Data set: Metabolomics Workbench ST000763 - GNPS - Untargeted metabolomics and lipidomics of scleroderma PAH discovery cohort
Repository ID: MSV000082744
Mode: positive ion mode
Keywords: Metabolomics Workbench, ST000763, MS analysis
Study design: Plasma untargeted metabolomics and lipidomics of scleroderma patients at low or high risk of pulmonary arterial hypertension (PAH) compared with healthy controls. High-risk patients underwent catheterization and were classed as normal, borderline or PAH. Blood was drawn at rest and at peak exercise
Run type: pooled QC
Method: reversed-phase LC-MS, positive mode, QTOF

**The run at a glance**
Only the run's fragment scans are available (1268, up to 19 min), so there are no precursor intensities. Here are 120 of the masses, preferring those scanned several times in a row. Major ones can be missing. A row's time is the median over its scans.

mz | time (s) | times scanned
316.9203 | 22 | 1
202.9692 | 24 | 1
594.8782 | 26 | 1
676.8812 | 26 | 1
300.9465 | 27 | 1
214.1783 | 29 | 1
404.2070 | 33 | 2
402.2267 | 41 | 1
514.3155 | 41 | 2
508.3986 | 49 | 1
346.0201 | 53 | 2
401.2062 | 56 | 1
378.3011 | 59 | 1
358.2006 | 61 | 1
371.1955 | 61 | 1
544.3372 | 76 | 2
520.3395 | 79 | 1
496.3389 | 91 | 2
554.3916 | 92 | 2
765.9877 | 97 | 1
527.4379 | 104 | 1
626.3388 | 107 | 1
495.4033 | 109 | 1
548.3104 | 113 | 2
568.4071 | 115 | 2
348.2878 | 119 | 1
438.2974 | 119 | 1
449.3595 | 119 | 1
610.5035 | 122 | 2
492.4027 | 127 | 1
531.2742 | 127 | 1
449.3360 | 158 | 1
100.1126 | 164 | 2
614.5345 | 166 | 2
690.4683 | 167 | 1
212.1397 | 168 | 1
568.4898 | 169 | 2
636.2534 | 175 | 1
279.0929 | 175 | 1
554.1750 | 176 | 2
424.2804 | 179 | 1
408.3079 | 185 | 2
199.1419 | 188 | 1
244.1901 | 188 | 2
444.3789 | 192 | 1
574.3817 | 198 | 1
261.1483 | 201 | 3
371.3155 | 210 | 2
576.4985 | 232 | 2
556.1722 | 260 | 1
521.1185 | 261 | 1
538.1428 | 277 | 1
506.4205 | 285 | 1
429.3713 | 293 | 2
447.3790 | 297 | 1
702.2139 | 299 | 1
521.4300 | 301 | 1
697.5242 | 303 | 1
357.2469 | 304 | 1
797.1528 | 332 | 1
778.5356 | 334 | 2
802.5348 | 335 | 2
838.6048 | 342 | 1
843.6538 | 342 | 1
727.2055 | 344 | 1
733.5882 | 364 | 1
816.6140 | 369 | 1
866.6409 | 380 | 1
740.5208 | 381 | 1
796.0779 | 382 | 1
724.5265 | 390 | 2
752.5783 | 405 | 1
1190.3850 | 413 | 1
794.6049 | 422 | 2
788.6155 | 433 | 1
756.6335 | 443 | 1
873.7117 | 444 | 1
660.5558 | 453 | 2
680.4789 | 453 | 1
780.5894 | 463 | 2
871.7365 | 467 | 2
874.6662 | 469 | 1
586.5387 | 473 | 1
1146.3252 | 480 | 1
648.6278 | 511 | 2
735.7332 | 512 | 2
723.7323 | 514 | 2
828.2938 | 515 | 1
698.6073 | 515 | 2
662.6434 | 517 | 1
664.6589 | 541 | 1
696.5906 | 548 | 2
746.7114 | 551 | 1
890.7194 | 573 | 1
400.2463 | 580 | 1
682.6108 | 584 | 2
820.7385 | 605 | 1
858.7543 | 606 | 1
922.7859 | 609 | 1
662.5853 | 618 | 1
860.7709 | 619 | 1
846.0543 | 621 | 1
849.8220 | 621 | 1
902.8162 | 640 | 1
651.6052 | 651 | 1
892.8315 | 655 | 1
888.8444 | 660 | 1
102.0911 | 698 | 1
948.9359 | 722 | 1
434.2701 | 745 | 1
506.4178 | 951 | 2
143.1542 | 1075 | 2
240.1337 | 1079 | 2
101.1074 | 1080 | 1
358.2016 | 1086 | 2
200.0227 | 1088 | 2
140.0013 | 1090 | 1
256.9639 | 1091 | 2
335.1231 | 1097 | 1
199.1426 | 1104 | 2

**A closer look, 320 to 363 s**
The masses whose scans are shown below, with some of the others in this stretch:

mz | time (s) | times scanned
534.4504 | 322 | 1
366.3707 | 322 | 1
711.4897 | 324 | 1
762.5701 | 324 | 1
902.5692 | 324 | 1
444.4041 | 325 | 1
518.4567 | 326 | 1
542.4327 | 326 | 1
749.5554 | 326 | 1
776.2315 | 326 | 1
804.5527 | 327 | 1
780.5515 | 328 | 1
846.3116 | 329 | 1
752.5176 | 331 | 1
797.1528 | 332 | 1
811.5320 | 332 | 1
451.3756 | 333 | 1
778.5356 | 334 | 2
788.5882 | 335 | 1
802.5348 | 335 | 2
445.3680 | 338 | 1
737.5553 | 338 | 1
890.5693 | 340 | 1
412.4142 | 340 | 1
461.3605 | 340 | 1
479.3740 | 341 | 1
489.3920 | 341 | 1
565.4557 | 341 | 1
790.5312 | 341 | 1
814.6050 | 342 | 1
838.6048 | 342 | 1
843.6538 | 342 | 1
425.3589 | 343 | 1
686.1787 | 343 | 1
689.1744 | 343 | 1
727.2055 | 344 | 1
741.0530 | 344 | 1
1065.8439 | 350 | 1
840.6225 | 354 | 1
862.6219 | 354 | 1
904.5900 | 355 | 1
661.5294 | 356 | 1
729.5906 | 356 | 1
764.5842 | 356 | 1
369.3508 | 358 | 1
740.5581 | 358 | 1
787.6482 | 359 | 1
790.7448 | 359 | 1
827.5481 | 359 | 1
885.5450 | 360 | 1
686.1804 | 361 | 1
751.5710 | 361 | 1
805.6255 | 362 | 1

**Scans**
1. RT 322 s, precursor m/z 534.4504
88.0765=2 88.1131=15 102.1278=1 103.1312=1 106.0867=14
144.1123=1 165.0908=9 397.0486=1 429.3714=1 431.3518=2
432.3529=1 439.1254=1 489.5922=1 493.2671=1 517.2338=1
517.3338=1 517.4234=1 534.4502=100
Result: Ion formula probably C33H60NO4+. This scan alone may not settle the call. (p = 0.73).
Fragment ions: 88.0765 C4H10NO+; 88.1131 C5H14N+; 102.1278 C6H16N+; 106.0867 C4H12NO2+; 165.0908 C10H13O2+; 429.3714 C29H49O2+ (loss of C4H11NO2); 431.3518 C28H47O3+ (loss of C5H13NO); 517.4234 C33H57O4+ (loss of NH3); 534.4502 C33H60NO4+ (precursor)

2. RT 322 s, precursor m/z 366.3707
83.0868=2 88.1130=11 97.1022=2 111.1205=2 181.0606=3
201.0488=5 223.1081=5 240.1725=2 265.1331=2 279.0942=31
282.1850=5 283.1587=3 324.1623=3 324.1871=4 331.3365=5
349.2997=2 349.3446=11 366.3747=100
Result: Neutral losses: NH3 to 349.3446. Small ions: 97.1022 C7H13+, 88.1130 C5H14N+.

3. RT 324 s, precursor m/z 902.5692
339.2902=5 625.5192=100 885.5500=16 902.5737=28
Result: C47H85NO13P+; most likely C47H81O13P as [M+NH4]+. No structure assigned. (p = 0.82). Likely class: Glycerophospholipids.
Fragment ions: 339.2902 C21H39O3+; 885.5500 C47H82O13P+ (loss of NH3); 902.5737 C47H85NO13P+ (precursor)

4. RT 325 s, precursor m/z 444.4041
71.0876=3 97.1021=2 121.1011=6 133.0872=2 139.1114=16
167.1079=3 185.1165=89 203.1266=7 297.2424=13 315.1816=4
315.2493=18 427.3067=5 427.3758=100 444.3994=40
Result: Composition C26H54NO4+; not identified further. Another ion of the same compound would help confirm this.

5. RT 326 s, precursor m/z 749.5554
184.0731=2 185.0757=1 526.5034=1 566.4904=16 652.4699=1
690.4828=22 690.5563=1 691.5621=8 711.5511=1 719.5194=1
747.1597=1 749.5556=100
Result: C41H79N2NaO6P+; most likely C41H79N2O6P as [M+Na]+. No structure assigned. (p = 0.98).
Fragment ions: 690.4828 C38H70NNaO6P+ (loss of C3H9N); 690.5563 C40H78NNaO4P+ (loss of CHNO2); 749.5556 C41H79N2NaO6P+ (precursor)

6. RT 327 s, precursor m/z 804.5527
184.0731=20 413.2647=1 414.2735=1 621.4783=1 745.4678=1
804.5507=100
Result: Fragments are those of a phosphatidylcholine. Mass fits PC 38:7, C46H78NO8P, as [M+H]+.
Fragment ions: 184.0731 C5H15NO4P+; 413.2647 C19H42O7P+; 804.5507 C46H79NO8P+ (precursor)

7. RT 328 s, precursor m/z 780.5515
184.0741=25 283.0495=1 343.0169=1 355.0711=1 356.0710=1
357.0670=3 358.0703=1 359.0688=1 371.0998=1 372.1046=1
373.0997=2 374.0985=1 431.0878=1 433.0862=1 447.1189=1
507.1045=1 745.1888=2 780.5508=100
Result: [M+H]+ of PC 36:5, C44H78NO8P (rule-based lipid annotation).
Fragment ions: 184.0741 C5H15NO4P+; 780.5508 C44H79NO8P+ (precursor)

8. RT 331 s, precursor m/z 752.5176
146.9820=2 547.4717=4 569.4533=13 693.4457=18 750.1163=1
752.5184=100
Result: C40H76NNaO8P+; most likely C40H76NO8P as [M+Na]+. No structure assigned. (p = 0.98). Likely class: Glycerophospholipids.
Fragment ions: 146.9820 C2H5NaO4P+; 693.4457 C37H67NaO8P+ (loss of C3H9N); 752.5184 C40H76NNaO8P+ (precursor)

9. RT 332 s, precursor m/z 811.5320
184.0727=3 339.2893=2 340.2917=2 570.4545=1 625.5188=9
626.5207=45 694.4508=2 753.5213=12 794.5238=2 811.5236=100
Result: Ion formula probably C44H77NO10P+. The selected precursor is its M+1 isotope peak. (p = 0.69)

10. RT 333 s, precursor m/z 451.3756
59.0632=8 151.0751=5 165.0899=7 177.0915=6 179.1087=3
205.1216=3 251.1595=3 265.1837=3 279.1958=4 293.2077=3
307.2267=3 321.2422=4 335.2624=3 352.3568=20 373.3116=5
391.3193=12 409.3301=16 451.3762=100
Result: Neutral losses: C3H6 to 409.3301.

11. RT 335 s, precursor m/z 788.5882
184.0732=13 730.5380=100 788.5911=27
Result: Ion formula probably C42H83N3O8P+. (p = 0.58).
Possible structures for C42H82N3O8P [M+H]+ (probability): CCCCCCCCCCCCCCCC(=O)OCC(COP(=O)([O-])OCC[N+](C)(C)C)OC(=O)CCCCCCCCCCCCC1(CCCC)N=N1, p=14%; CCCCCCCCCCCCCCCCCC(=O)OCC(COP(=O)([O-])OCC[N+](C)(C)C)OC(=O)CCCCCCCCCCC1(CCCC)N=N1, p=5%; CCCCCCCCCCCCCCCCCC(=O)OCC(COP(=O)([O-])OCC[N+](C)(C)C)OC(=O)CCCCC1(CCCCCCCCCC)N=N1, p=3%; something else, p=78%
Fragment ions: 184.0732 C5H15NO4P+; 730.5380 C40H77NO8P+ (loss of C2H6N2); 788.5911 C42H83N3O8P+ (precursor)

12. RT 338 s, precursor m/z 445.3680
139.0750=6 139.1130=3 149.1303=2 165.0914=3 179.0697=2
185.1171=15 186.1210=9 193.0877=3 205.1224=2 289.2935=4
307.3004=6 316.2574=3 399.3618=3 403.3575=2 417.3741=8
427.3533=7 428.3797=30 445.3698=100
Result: Ion formula probably C29H49O3+. This scan alone may not settle the call.

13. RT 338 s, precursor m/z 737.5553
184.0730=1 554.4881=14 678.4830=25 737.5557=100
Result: C40H79N2NaO6P+; most likely C40H79N2O6P as [M+Na]+. No structure assigned. (p = 0.99).
Fragment ions: 678.4830 C37H70NNaO6P+ (loss of C3H9N); 737.5557 C40H79N2NaO6P+ (precursor)

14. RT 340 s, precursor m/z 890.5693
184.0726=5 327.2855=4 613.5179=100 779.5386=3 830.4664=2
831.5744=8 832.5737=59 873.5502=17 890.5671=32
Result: Composition C46H85NO13P+; not identified further. (p = 0.98).
Fragment ions: 184.0726 C5H15NO4P+; 613.5179 C40H69O4+; 831.5744 C45H84O11P+ (loss of CHNO2); 832.5737 C44H83NO11P+ (loss of C2H2O2); 873.5502 C46H82O13P+ (loss of NH3); 890.5671 C46H85NO13P+ (precursor)

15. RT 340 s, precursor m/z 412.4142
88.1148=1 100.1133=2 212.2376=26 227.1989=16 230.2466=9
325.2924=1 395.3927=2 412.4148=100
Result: C26H54NO2+; most likely C26H53NO2 as [M+H]+. No structure assigned. (p = 0.90). Likely class: Fatty Acyls. This scan alone may not settle the call.
Possible structures for C26H53NO2 [M+H]+ (probability): N-dodecyl-N-(2-hydroxyethyl)dodecanamide, CCCCCCCCCCCCN(CCO)C(=O)CCCCCCCCCCC, p=16%; CCCCCCCCCCCCNCCOC(=O)CCCCCCCCCCC (in silico), p=5%; something else, p=79%
Fragment ions: 212.2376 C14H30N+; 412.4148 C26H54NO2+ (precursor)

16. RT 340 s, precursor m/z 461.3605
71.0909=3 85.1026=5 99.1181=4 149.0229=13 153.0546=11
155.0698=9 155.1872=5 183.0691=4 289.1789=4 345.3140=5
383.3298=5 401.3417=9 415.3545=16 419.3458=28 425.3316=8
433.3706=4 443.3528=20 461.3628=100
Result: Ion formula probably C29H49O4+. (p = 0.61).
Fragment ions: 149.0229 C8H5O3+; 153.0546 C8H9O3+; 155.0698 C8H11O3+; 289.1789 C18H25O3+ (loss of C11H24O); 345.3140 C24H41O+ (loss of C5H8O3); 383.3298 C27H43O+ (loss of C2H6O3); 401.3417 C27H45O2+ (loss of C2H4O2); 433.3706 C28H49O3+ (loss of CO); 443.3528 C29H47O3+ (loss of H2O); 461.3628 C29H49O4+ (precursor)

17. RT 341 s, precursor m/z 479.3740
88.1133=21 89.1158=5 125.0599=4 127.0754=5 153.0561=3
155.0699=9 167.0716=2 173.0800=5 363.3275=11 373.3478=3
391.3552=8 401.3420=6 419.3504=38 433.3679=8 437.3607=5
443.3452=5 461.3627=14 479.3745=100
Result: C29H51O5+; most likely C29H50O5 as [M+H]+. No structure assigned. (p = 0.81).
Fragment ions: 125.0599 C7H9O2+; 127.0754 C7H11O2+; 155.0699 C8H11O3+; 167.0716 C9H11O3+; 173.0800 C8H13O4+; 363.3275 C24H43O2+ (loss of C5H8O3); 373.3478 C26H45O+ (loss of C3H6O4); 391.3552 C26H47O2+ (loss of C3H4O3); 401.3420 C27H45O2+ (loss of C2H6O3); 419.3504 C27H47O3+ (loss of C2H4O2); 433.3679 C28H49O3+ (loss of CH2O2); 437.3607 C27H49O4+ (loss of C2H2O); 461.3627 C29H49O4+ (loss of H2O); 479.3745 C29H51O5+ (precursor)

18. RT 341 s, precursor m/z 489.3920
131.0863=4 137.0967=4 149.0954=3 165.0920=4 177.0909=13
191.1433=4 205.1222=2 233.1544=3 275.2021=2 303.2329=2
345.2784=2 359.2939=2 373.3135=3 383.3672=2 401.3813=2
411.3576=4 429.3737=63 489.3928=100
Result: Composition C31H53O4+; not identified further. (p = 0.98).
Fragment ions: 131.0863 C10H11+; 137.0967 C9H13O+; 149.0954 C10H13O+; 165.0920 C10H13O2+; 177.0909 C11H13O2+; 191.1433 C13H19O+; 233.1544 C15H21O2+; 429.3737 C29H49O2+ (loss of C2H4O2); 489.3928 C31H53O4+ (precursor)

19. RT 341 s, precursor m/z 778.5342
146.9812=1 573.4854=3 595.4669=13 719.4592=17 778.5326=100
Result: Ion formula probably C42H78NNaO8P+. (p = 0.51).
Fragment ions: 146.9812 C2H5NaO4P+; 719.4592 C39H69NaO8P+ (loss of C3H9N); 778.5326 C42H78NNaO8P+ (precursor)

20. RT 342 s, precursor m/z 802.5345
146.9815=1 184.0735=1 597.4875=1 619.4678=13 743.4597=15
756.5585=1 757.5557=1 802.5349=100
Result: Probably PC 36:5, C44H78NO8P, as [M+Na]+. (p = 0.86).
Fragment ions: 146.9815 C2H5NaO4P+; 743.4597 C41H69NaO8P+ (loss of C3H9N); 802.5349 C44H78NNaO8P+ (precursor)

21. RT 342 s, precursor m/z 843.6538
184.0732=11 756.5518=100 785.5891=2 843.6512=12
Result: C47H92N2O8P+; most likely C47H88NO8P as [M+NH4]+. No structure assigned. (p = 0.82).
Fragment ions: 184.0732 C5H15NO4P+; 756.5518 C42H79NO8P+ (loss of C5H13N); 843.6512 C47H92N2O8P+ (precursor)

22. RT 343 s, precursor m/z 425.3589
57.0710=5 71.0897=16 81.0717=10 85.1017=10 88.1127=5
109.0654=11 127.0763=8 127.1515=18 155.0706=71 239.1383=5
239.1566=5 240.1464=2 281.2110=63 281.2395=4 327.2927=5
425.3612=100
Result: Likely DINCH, CC(C)CCCCCCOC(=O)C1CCCCC1C(=O)OCCCCCCC(C)C (C26H48O4, [M+H]+). (p = 0.75). Likely class: Fatty Acyls.
Possible structures for C26H48O4 [M+H]+ (probability): DINCH, CC(C)CCCCCCOC(=O)C1CCCCC1C(=O)OCCCCCCC(C)C, p=75%; bis(3,5,5-trimethylhexyl) cyclohexane-1,2-dicarboxylate, CC(CCOC(=O)C1CCCCC1C(=O)OCCC(C)CC(C)(C)C)CC(C)(C)C, p=9%; something else, p=16%
Fragment ions: 57.0710 C4H9+ (*CC(C)C); 85.1017 C6H13+ (*CCCC(C)C); 109.0654 C7H9O+; 127.0763 C7H11O2+; 155.0706 C8H11O3+; 281.2110 C17H29O3+ (*C(=O)C1CCCCC1C(=O)OCCCCCCC(C)C); 425.3612 C26H49O4+ (precursor)

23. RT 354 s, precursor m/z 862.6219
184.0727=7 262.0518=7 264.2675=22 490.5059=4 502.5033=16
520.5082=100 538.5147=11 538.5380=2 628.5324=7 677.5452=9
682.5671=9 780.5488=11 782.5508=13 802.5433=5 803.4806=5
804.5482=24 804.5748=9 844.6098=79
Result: A weak lead: Hex2Cer 34:1;O2, C46H87NO13, [M+H]+. (p = 0.65).
Fragment ions: 264.2675 C18H34N+; 520.5082 C34H66NO2+; 682.5671 C40H76NO7+ (loss of C6H12O6); 780.5488 C40H78NO13+ (loss of C6H10); 782.5508 C44H78O11+•; 804.5482 C42H78NO13+ (loss of C4H10)

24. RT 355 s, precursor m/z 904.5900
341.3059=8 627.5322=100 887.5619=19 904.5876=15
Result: C47H87NO13P+; most likely C47H83O13P as [M+NH4]+. No structure assigned. (p = 0.99). Likely class: Glycerophospholipids.
Fragment ions: 341.3059 C21H41O3+; 627.5322 C41H71O4+; 887.5619 C47H84O13P+ (loss of NH3); 904.5876 C47H87NO13P+ (precursor)

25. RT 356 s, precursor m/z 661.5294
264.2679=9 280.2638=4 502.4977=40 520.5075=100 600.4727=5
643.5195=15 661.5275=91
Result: Probably PE-Cer 34:1;O2, C36H73N2O6P, as [M+H]+. (p = 0.73).
Fragment ions: 264.2679 C18H34N+; 502.4977 C34H64NO+; 520.5075 C34H66NO2+ (loss of C2H8NO4P); 600.4727 C34H67NO5P+ (loss of C2H7NO); 643.5195 C36H72N2O5P+ (loss of H2O); 661.5275 C36H74N2O6P+ (precursor)

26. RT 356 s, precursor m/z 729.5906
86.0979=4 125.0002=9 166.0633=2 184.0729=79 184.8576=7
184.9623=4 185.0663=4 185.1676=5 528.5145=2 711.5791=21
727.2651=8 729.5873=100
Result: Lipid: SM 36:2;O2 (C41H81N2O6P, [M+H]+). Sum composition; the individual chains are not resolved.
Fragment ions: 125.0002 C2H6O4P+; 184.0729 C5H15NO4P+; 711.5791 C41H80N2O5P+ (loss of H2O); 729.5873 C41H82N2O6P+ (precursor)

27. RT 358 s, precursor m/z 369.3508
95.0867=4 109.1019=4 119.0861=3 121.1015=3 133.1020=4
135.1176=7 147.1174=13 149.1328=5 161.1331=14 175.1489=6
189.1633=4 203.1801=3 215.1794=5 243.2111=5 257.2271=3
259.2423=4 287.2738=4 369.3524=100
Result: Composition C27H45+; not identified further. (p = 1.00). Likely class: Steroids and steroid derivatives.
Fragment ions: 95.0867 C7H11+; 109.1019 C8H13+; 119.0861 C9H11+; 121.1015 C9H13+; 133.1020 C10H13+; 135.1176 C10H15+; 147.1174 C11H15+; 149.1328 C11H17+; 161.1331 C12H17+; 175.1489 C13H19+ (loss of C14H26); 189.1633 C14H21+ (loss of C13H24); 203.1801 C15H23+ (loss of C12H22); 215.1794 C16H23+ (loss of C11H22); 243.2111 C18H27+ (loss of C9H18); 257.2271 C19H29+ (loss of C8H16); 259.2423 C19H31+ (loss of C8H14); 287.2738 C21H35+ (loss of C6H10); 369.3524 C27H45+ (precursor)

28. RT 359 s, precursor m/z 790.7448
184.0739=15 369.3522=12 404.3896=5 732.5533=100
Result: Ion formula probably C54H96NO2+. Much of the strong signal is not assigned to this ion.

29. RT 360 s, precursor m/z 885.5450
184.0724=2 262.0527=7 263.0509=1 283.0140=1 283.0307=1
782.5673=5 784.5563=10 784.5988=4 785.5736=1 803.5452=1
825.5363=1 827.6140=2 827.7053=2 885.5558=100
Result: Ion formula probably C45H83NaO13P+. This scan alone may not settle the call. (p = 0.70)

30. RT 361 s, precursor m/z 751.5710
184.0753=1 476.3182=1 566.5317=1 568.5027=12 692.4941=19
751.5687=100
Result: Composition C41H81N2NaO6P+; not identified further. This scan alone may not settle the call.

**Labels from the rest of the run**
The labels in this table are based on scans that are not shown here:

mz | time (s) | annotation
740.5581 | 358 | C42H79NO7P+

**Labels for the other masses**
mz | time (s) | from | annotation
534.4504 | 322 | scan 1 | tentatively C33H60NO4+
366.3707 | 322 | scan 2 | unknown
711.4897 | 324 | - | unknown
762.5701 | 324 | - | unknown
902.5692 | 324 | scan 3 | probably C47H81O13P [M+NH4]+
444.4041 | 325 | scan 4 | probably C26H54NO4+
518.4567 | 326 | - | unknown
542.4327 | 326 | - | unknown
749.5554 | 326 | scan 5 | probably C41H79N2O6P [M+Na]+
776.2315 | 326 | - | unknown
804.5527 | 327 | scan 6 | PC 38:7, C46H78NO8P [M+H]+
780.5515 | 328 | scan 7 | PC 36:5, C44H78NO8P [M+H]+
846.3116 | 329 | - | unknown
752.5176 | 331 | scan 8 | probably C40H76NO8P [M+Na]+
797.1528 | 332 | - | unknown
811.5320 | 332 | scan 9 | perhaps an isotope peak of C44H77NO10P+
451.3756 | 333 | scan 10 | unknown
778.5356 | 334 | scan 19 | tentatively C42H78NNaO8P+
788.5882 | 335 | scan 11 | tentatively C42H83N3O8P+
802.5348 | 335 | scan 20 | likely PC 36:5, C44H78NO8P [M+Na]+
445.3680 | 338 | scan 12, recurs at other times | tentatively C29H49O3+ (perhaps background, or a peak's tail)
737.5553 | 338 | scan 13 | probably C40H79N2O6P [M+Na]+
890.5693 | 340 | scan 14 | C46H85NO13P+
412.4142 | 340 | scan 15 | probably C26H53NO2 [M+H]+
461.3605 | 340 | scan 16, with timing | probably [M+H-H2O]+ of the molecule that gives 479.3740 (C29H50O5)
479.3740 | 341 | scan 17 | probably C29H50O5 [M+H]+
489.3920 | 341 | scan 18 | C31H53O4+
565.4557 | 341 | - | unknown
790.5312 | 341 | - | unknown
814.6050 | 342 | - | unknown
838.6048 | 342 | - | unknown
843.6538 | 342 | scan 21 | probably C47H88NO8P [M+NH4]+
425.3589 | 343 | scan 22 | likely DINCH, C26H48O4 [M+H]+, usually a lab contaminant
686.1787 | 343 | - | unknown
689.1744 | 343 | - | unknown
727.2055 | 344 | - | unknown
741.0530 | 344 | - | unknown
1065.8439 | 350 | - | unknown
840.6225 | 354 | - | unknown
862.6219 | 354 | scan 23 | tentatively Hex2Cer 34:1;O2, C46H87NO13 [M+H]+
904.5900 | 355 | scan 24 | probably C47H83O13P [M+NH4]+
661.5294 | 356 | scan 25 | likely PE-Cer 34:1;O2, C36H73N2O6P [M+H]+
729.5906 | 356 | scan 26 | SM 36:2;O2, C41H81N2O6P [M+H]+
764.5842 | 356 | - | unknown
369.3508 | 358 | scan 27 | C27H45+
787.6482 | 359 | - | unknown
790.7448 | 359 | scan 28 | tentatively C54H96NO2+ (the spectrum may be mixed)
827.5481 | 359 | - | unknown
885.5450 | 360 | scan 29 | tentatively C45H83NaO13P+
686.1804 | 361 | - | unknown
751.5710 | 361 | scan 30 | probably C41H81N2NaO6P+
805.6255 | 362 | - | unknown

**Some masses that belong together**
- At 341 s, 2 masses probably come from one molecule, C29H50O5: 479.3740 [M+H]+ and 461.3605 [M+H-H2O]+.